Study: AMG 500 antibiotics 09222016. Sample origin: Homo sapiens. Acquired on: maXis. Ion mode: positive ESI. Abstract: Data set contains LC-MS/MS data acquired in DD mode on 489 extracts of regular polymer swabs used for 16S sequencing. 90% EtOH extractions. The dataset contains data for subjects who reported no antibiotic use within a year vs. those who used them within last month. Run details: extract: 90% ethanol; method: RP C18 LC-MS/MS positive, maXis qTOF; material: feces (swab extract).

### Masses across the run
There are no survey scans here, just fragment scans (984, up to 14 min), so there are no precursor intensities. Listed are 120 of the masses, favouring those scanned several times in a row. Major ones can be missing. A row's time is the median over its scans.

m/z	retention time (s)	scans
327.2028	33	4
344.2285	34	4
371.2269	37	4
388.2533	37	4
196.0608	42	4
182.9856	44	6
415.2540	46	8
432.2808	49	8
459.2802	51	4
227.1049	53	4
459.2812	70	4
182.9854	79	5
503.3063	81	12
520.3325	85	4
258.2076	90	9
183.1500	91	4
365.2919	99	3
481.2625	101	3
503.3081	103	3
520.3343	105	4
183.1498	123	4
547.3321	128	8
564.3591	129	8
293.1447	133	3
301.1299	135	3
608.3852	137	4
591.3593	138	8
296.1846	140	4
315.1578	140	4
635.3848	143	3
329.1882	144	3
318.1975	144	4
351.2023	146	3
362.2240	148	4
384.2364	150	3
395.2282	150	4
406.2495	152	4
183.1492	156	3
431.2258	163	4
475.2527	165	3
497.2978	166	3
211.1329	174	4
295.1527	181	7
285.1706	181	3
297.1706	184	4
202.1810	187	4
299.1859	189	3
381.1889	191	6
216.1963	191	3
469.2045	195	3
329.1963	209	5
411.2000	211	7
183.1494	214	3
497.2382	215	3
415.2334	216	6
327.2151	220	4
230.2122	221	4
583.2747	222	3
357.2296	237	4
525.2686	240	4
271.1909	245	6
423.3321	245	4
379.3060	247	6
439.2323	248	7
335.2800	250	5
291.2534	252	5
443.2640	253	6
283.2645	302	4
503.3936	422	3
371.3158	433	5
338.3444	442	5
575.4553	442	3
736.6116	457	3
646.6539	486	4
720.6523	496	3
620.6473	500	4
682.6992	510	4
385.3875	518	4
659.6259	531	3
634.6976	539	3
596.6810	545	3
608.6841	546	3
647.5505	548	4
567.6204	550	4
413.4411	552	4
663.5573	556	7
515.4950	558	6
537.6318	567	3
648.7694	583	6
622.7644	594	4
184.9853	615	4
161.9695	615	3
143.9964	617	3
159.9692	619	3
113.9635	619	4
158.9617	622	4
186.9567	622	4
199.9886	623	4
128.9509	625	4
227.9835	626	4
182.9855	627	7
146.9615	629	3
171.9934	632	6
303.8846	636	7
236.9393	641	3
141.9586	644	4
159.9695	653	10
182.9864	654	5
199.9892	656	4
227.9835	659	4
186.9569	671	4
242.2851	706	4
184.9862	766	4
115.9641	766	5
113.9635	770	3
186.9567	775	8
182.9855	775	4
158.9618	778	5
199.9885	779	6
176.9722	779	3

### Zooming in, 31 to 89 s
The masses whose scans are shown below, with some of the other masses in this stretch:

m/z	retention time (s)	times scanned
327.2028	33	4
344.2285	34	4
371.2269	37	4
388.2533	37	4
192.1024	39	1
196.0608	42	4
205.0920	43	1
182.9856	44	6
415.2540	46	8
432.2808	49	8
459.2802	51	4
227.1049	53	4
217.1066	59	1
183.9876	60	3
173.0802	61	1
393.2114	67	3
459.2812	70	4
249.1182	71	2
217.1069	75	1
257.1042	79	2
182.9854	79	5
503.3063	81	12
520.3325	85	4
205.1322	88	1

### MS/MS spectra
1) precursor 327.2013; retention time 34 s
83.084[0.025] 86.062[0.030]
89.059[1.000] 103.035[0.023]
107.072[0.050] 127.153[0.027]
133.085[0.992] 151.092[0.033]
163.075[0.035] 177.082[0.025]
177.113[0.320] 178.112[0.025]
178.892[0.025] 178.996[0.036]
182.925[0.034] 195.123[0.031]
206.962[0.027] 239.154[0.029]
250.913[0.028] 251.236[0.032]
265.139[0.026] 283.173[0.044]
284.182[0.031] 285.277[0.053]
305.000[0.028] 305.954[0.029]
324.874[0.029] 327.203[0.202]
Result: heptaethylene glycol, OCCOCCOCCOCCOCCOCCOCCO or a close isomer (C14H30O8, [M+H]+). Class: Organooxygen compounds.
Peaks: m/z 327.203 C14H31O8+ precursor | m/z 283.173 C12H27O7+ loss of C2H4O | m/z 177.113 C8H17O4+ loss of C6H14O4 | m/z 133.085 C6H13O3+ loss of C8H18O5 | m/z 89.059 C4H9O2+
Structure candidates for C14H30O8 [M+H]+, most likely first: heptaethylene glycol, OCCOCCOCCOCCOCCOCCOCCO (0.47) | none of these (0.53)

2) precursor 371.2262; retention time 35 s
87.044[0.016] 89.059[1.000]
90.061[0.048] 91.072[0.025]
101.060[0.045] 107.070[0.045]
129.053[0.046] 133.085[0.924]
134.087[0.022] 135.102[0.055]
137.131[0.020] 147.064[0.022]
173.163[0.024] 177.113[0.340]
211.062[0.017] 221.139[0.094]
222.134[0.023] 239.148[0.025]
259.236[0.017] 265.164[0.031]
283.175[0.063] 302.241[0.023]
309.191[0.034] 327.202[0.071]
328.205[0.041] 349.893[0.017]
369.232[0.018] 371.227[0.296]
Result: Composition C16H35O9+; not identified further. Class: Organooxygen compounds.
Peaks: m/z 371.227 C16H35O9+ precursor | m/z 327.202 C14H31O8+ loss of C2H4O | m/z 283.175 C12H27O7+ loss of C4H8O2 | m/z 221.139 C10H21O5+ loss of C6H14O4 | m/z 177.113 C8H17O4+ loss of C8H18O5 | m/z 135.102 C6H15O3+ | m/z 133.085 C6H13O3+ | m/z 107.070 C4H11O3+ | m/z 101.060 C5H9O2+ | m/z 89.059 C4H9O2+

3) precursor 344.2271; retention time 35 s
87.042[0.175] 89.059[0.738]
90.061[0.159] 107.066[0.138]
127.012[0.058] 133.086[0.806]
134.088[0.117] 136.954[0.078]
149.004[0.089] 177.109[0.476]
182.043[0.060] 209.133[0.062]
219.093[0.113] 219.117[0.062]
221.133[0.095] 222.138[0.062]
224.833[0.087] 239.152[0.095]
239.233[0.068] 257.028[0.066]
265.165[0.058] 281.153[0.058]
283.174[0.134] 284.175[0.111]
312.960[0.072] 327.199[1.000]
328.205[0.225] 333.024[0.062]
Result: Comes out with scan 1, and together they fit one molecule, C14H30O8, as [M+H]+ there and [M+NH4]+ here. That would make the ion C14H34NO8+.

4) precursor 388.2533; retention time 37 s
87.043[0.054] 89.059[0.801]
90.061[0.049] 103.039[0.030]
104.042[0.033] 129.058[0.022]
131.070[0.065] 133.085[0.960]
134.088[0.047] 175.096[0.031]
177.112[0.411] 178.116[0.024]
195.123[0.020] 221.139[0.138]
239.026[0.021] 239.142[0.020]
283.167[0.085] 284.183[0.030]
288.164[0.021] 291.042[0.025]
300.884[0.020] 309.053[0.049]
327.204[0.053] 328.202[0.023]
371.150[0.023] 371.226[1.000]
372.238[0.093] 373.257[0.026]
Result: [M+NH4]+ of C16H34O9, probably Octaethylene glycol, OCCOCCOCCOCCOCCOCCOCCOCCO.
Peaks: m/z 371.226 C16H35O9+ loss of NH3 | m/z 177.112 C8H17O4+ (*CCOCCOCCOCCO) | m/z 133.085 C6H13O3+ (*CCOCCOCCO) | m/z 131.070 C6H11O3+ | m/z 89.059 C4H9O2+ (*CCOCCO)
Structure candidates for C16H34O9 [M+NH4]+, most likely first: Octaethylene glycol, OCCOCCOCCOCCOCCOCCOCCOCCO (0.89) | none of these (0.11)

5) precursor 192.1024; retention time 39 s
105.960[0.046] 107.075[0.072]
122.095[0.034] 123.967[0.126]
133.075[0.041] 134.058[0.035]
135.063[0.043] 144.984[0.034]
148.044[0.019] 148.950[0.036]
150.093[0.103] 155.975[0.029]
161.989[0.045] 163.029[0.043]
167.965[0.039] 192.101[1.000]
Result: Ion formula probably C11H14NO2+.

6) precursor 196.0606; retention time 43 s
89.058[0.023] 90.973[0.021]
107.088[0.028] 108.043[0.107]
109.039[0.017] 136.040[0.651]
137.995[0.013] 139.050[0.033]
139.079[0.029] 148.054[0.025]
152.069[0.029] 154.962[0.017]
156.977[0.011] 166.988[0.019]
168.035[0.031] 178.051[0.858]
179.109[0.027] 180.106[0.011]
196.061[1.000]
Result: Ion C9H10NO4+, likely [M+H]+ of C9H9NO4; structure open. This scan alone may not settle the call.
Peaks: m/z 196.061 C9H10NO4+ precursor | m/z 178.051 C9H8NO3+ loss of H2O | m/z 136.040 C7H6NO2+ loss of C2H4O2

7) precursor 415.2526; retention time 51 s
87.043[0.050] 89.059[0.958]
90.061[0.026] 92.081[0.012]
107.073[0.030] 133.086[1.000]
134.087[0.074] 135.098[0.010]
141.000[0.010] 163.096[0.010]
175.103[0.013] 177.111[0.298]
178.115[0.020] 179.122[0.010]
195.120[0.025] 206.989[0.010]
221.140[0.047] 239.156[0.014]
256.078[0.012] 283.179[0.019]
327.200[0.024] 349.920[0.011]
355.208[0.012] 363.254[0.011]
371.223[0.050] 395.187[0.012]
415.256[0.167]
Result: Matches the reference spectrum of Nonaethylene glycol. Formula C18H38O10, ion [M+H]+, structure OCCOCCOCCOCCOCCOCCOCCOCCOCCO.
Peaks: m/z 415.256 C18H39O10+ precursor | m/z 327.200 C14H31O8+ (*OCCOCCOCCOCCOCCOCCOCCO) | m/z 221.140 C10H21O5+ (*CCOCCOCCOCCOCCO) | m/z 177.111 C8H17O4+ (*CCOCCOCCOCCO) | m/z 133.086 C6H13O3+ (*CCOCCOCCO) | m/z 89.059 C4H9O2+ (*CCOCCO) | m/z 87.043 C4H7O2+

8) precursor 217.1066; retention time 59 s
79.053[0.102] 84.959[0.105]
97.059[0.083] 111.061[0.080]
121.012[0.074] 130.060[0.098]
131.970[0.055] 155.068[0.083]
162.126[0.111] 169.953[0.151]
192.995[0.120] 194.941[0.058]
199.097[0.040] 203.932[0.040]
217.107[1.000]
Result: Ion formula probably C10H17O5+. Another ion of the same compound would help confirm this.

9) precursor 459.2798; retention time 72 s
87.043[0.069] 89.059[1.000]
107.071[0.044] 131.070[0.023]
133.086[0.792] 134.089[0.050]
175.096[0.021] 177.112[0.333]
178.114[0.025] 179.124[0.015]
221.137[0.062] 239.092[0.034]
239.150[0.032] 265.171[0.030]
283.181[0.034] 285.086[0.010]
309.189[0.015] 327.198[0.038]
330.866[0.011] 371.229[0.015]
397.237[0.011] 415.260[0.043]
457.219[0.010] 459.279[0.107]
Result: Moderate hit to decaethylene glycol, OCCOCCOCCOCCOCCOCCOCCOCCOCCOCCO; C20H42O11 as [M+H]+. The formula is firmer than the structure.
Peaks: m/z 459.279 C20H43O11+ precursor | m/z 371.229 C16H35O9+ loss of C4H8O2 | m/z 309.189 C14H29O7+ loss of C6H14O4 | m/z 239.150 C10H23O6+ | m/z 221.137 C10H21O5+ | m/z 177.112 C8H17O4+ | m/z 175.096 C8H15O4+ | m/z 133.086 C6H13O3+ | m/z 131.070 C6H11O3+ | m/z 107.071 C4H11O3+ | m/z 89.059 C4H9O2+ | m/z 87.043 C4H7O2+

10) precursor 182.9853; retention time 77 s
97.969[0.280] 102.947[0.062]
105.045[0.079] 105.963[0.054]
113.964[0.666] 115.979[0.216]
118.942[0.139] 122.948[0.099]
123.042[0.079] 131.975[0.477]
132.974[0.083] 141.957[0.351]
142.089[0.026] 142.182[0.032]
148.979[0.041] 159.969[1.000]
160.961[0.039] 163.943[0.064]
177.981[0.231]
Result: Likely inorganic or metal-containing ion.

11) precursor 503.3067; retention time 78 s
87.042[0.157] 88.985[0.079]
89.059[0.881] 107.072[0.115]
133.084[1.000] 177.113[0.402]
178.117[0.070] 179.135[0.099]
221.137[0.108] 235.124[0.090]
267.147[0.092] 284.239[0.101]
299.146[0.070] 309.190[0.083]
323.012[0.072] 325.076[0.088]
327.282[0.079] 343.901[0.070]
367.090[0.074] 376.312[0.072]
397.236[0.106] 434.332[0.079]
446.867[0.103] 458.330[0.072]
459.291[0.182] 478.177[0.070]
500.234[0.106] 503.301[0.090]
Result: Composition C22H47O12+; not identified further. This scan alone may not settle the call. Some main peaks are unassigned, so the spectrum may be mixed.

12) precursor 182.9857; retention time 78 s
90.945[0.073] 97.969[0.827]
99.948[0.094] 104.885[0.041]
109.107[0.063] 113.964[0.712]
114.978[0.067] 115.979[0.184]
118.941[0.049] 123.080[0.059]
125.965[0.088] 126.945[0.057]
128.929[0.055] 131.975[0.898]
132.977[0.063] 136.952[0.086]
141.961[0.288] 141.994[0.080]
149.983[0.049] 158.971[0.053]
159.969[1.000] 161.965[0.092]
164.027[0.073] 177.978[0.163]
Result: Likely inorganic or metal-containing ion.

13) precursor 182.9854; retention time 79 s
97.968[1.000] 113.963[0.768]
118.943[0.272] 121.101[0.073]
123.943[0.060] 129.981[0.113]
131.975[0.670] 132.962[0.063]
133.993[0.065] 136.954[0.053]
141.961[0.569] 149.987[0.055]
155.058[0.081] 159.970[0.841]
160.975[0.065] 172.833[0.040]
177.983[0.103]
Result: Likely inorganic or metal-containing ion.

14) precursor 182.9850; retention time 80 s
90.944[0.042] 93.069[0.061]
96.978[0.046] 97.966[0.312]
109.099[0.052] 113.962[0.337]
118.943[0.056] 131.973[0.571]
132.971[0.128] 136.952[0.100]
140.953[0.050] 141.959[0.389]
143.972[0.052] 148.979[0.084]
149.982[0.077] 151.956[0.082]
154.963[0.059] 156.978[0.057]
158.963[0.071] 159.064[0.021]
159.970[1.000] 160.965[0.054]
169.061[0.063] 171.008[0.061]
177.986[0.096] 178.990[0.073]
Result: Likely inorganic or metal-containing ion.

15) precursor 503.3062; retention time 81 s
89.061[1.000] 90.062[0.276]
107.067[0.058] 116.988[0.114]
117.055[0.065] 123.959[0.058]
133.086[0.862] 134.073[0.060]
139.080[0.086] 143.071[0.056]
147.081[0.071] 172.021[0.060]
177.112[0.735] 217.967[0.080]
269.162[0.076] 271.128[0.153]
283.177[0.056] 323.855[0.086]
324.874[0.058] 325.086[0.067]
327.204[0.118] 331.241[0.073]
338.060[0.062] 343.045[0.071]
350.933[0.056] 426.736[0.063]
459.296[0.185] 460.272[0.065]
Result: [M+H]+ of C22H46O12, probably undecaethylene glycol, OCCOCCOCCOCCOCCOCCOCCOCCOCCOCCOCCO.
Peaks: m/z 177.112 C8H17O4+ (*CCOCCOCCOCCO) | m/z 143.071 C7H11O3+ | m/z 133.086 C6H13O3+ (*CCOCCOCCO) | m/z 117.055 C5H9O3+ | m/z 89.061 C4H9O2+ (*CCOCCO)
Structure candidates for C22H46O12 [M+H]+, most likely first: undecaethylene glycol, OCCOCCOCCOCCOCCOCCOCCOCCOCCOCCOCCO (0.83) | none of these (0.17)

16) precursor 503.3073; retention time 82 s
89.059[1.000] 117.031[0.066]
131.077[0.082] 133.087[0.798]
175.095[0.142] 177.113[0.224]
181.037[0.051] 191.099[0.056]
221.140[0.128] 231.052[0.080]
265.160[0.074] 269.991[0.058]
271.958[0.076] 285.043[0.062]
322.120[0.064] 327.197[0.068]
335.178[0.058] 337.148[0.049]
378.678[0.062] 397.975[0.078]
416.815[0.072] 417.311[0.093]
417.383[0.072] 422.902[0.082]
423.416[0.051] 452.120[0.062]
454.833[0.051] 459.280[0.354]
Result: [M+H]+ of C22H46O12, probably undecaethylene glycol, OCCOCCOCCOCCOCCOCCOCCOCCOCCOCCOCCO. Class: Organooxygen compounds.
Peaks: m/z 459.280 C20H43O11+ loss of C2H4O | m/z 265.160 C19H21O+ | m/z 221.140 C10H21O5+ (*CCOCCOCCOCCOCCO) | m/z 177.113 C8H17O4+ (*CCOCCOCCOCCO) | m/z 89.059 C4H9O2+ (*CCOCCO)
Structure candidates for C22H46O12 [M+H]+, most likely first: undecaethylene glycol, OCCOCCOCCOCCOCCOCCOCCOCCOCCOCCOCCO (0.83) | none of these (0.17)

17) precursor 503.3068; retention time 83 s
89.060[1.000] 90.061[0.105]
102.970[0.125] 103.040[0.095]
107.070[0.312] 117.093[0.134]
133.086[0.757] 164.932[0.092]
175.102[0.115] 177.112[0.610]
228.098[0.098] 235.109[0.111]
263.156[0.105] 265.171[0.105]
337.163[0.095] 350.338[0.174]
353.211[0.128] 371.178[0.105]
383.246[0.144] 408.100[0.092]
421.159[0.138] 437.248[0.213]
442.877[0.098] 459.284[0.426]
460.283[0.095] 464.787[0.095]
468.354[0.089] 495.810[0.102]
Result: [M+H]+ of C22H46O12, probably undecaethylene glycol, OCCOCCOCCOCCOCCOCCOCCOCCOCCOCCOCCO.
Peaks: m/z 177.112 C8H17O4+ (*CCOCCOCCOCCO) | m/z 133.086 C6H13O3+ (*CCOCCOCCO) | m/z 107.070 C4H11O3+ (*OCCOCCO) | m/z 103.040 C4H7O3+ | m/z 89.060 C4H9O2+ (*CCOCCO)
Structure candidates for C22H46O12 [M+H]+, most likely first: undecaethylene glycol, OCCOCCOCCOCCOCCOCCOCCOCCOCCOCCOCCO (0.83) | none of these (0.17)

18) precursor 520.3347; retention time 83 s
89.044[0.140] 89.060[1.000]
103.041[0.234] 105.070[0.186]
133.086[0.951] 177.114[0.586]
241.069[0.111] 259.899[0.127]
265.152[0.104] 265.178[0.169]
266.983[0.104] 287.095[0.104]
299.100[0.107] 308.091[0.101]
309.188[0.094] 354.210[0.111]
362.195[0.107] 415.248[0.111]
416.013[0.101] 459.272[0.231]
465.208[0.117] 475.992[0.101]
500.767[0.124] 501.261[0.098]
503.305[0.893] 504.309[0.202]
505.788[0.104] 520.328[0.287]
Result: Comes out with scan 15, and the two masses fit one molecule, C22H46O12, as [M+H]+ there and [M+NH4]+ here. The ion is then C22H50NO12+.
Peaks: m/z 520.328 C22H50NO12+ precursor | m/z 503.305 C22H47O12+ loss of NH3 | m/z 265.178 C16H25O3+ | m/z 241.069 C11H13O6+ | m/z 177.114 C11H15NO+• | m/z 133.086 C6H13O3+ | m/z 105.070 C8H9+ | m/z 89.060 C4H9O2+

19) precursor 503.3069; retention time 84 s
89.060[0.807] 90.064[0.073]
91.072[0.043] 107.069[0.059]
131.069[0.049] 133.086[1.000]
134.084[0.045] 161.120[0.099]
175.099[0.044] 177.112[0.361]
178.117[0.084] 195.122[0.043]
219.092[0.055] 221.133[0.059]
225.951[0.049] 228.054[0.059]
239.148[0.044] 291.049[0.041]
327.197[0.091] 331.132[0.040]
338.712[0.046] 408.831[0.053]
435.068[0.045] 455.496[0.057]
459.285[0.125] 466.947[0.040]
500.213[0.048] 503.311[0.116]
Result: [M+H]+ of C22H46O12, probably undecaethylene glycol, OCCOCCOCCOCCOCCOCCOCCOCCOCCOCCOCCO. This scan alone may not settle the call.
Peaks: m/z 503.311 C22H47O12+ precursor | m/z 239.148 C10H23O6+ (*OCCOCCOCCOCCOCCO) | m/z 221.133 C17H17+ | m/z 195.122 C8H19O5+ (*OCCOCCOCCOCCO) | m/z 177.112 C8H17O4+ (*CCOCCOCCOCCO) | m/z 133.086 C6H13O3+ (*CCOCCOCCO) | m/z 131.069 C6H11O3+ | m/z 107.069 C4H11O3+ (*OCCOCCO) | m/z 89.060 C4H9O2+ (*CCOCCO)
Structure candidates for C22H46O12 [M+H]+, most likely first: undecaethylene glycol, OCCOCCOCCOCCOCCOCCOCCOCCOCCOCCOCCO (0.78) | none of these (0.22)

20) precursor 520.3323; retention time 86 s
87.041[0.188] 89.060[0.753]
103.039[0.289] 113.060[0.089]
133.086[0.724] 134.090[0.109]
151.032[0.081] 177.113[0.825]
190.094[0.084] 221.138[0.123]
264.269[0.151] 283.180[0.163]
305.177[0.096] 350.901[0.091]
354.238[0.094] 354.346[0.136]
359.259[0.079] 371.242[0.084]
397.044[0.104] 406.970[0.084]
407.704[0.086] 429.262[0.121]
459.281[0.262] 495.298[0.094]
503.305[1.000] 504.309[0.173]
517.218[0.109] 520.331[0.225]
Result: Comes out with scan 15, and the two masses fit one molecule, C22H46O12, as [M+H]+ there and [M+NH4]+ here. [M+NH4]+ of C22H46O12, probably undecaethylene glycol, OCCOCCOCCOCCOCCOCCOCCOCCOCCOCCOCCO. Class: Organooxygen compounds.
Peaks: m/z 520.331 C22H50NO12+ precursor | m/z 503.305 C22H47O12+ loss of NH3 | m/z 459.281 C20H43O11+ (*OCCOCCOCCOCCOCCOCCOCCOCCOCCOCCO) | m/z 371.242 C20H35O6+ | m/z 264.269 C18H34N+ | m/z 221.138 C10H21O5+ (*CCOCCOCCOCCOCCO) | m/z 177.113 C8H17O4+ (*CCOCCOCCOCCO) | m/z 133.086 C6H13O3+ (*CCOCCOCCO) | m/z 113.060 C6H9O2+ | m/z 103.039 C4H7O3+ | m/z 89.060 C4H9O2+ (*CCOCCO)
Structure candidates for C22H46O12 [M+NH4]+, most likely first: undecaethylene glycol, OCCOCCOCCOCCOCCOCCOCCOCCOCCOCCOCCO (0.83) | none of these (0.17)

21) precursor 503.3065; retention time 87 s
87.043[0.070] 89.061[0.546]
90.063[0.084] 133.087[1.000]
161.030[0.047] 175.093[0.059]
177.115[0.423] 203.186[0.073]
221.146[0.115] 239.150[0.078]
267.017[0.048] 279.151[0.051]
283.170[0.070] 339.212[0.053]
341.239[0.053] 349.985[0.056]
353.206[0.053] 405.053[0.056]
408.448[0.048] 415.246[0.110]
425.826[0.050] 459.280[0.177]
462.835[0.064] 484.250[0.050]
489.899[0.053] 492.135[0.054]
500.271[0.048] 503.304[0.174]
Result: [M+H]+ of C22H46O12, probably undecaethylene glycol, OCCOCCOCCOCCOCCOCCOCCOCCOCCOCCOCCO.

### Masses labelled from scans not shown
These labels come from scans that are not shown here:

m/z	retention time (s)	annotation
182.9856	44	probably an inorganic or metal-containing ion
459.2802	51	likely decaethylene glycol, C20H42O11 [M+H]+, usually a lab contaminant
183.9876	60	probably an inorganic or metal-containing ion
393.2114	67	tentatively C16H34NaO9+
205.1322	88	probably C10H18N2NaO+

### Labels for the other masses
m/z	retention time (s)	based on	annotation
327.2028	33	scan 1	heptaethylene glycol or an isomer, C14H30O8 [M+H]+, usually a lab contaminant
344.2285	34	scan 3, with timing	probably [M+NH4]+ of the molecule that gives 327.2028 (heptaethylene glycol or an isomer), usually a lab contaminant
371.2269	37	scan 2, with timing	probably [M+H]+ of the molecule that gives 388.2533 (likely Octaethylene glycol), usually a lab contaminant
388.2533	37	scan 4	likely Octaethylene glycol, C16H34O9 [M+NH4]+, usually a lab contaminant
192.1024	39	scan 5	tentatively C11H14NO2+
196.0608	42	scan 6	probably C9H9NO4 [M+H]+
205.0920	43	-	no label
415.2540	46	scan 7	putatively Nonaethylene glycol, C18H38O10 [M+H]+, usually a lab contaminant
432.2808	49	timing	probably [M+NH4]+ of the molecule that gives 415.2540 (putatively Nonaethylene glycol), usually a lab contaminant
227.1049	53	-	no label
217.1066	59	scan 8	tentatively C10H17O5+
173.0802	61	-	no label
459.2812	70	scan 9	tentatively decaethylene glycol or an isomer, C20H42O11 [M+H]+, usually a lab contaminant
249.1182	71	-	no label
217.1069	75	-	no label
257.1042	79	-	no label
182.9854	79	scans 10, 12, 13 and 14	probably an inorganic or metal-containing ion
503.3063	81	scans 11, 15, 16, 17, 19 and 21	likely undecaethylene glycol, C22H46O12 [M+H]+, usually a lab contaminant
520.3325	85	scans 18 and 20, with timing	probably [M+NH4]+ of the molecule that gives 503.3063 (likely undecaethylene glycol), usually a lab contaminant

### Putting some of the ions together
- At 33 s, 2 masses probably come from one molecule, heptaethylene glycol or an isomer (C14H30O8), usually a lab contaminant: 327.2028 [M+H]+ and 344.2285 [M+NH4]+.
- At 37 s, 2 masses probably come from one molecule, likely Octaethylene glycol (C16H34O9), usually a lab contaminant: 388.2533 [M+NH4]+ and 371.2269 [M+H]+.
- At 46 s, 2 masses probably come from one molecule, putatively Nonaethylene glycol (C18H38O10), usually a lab contaminant: 415.2540 [M+H]+ and 432.2808 [M+NH4]+.
- At 81 s, 2 masses probably come from one molecule, likely undecaethylene glycol (C22H46O12), usually a lab contaminant: 503.3063 [M+H]+ and 520.3325 [M+NH4]+.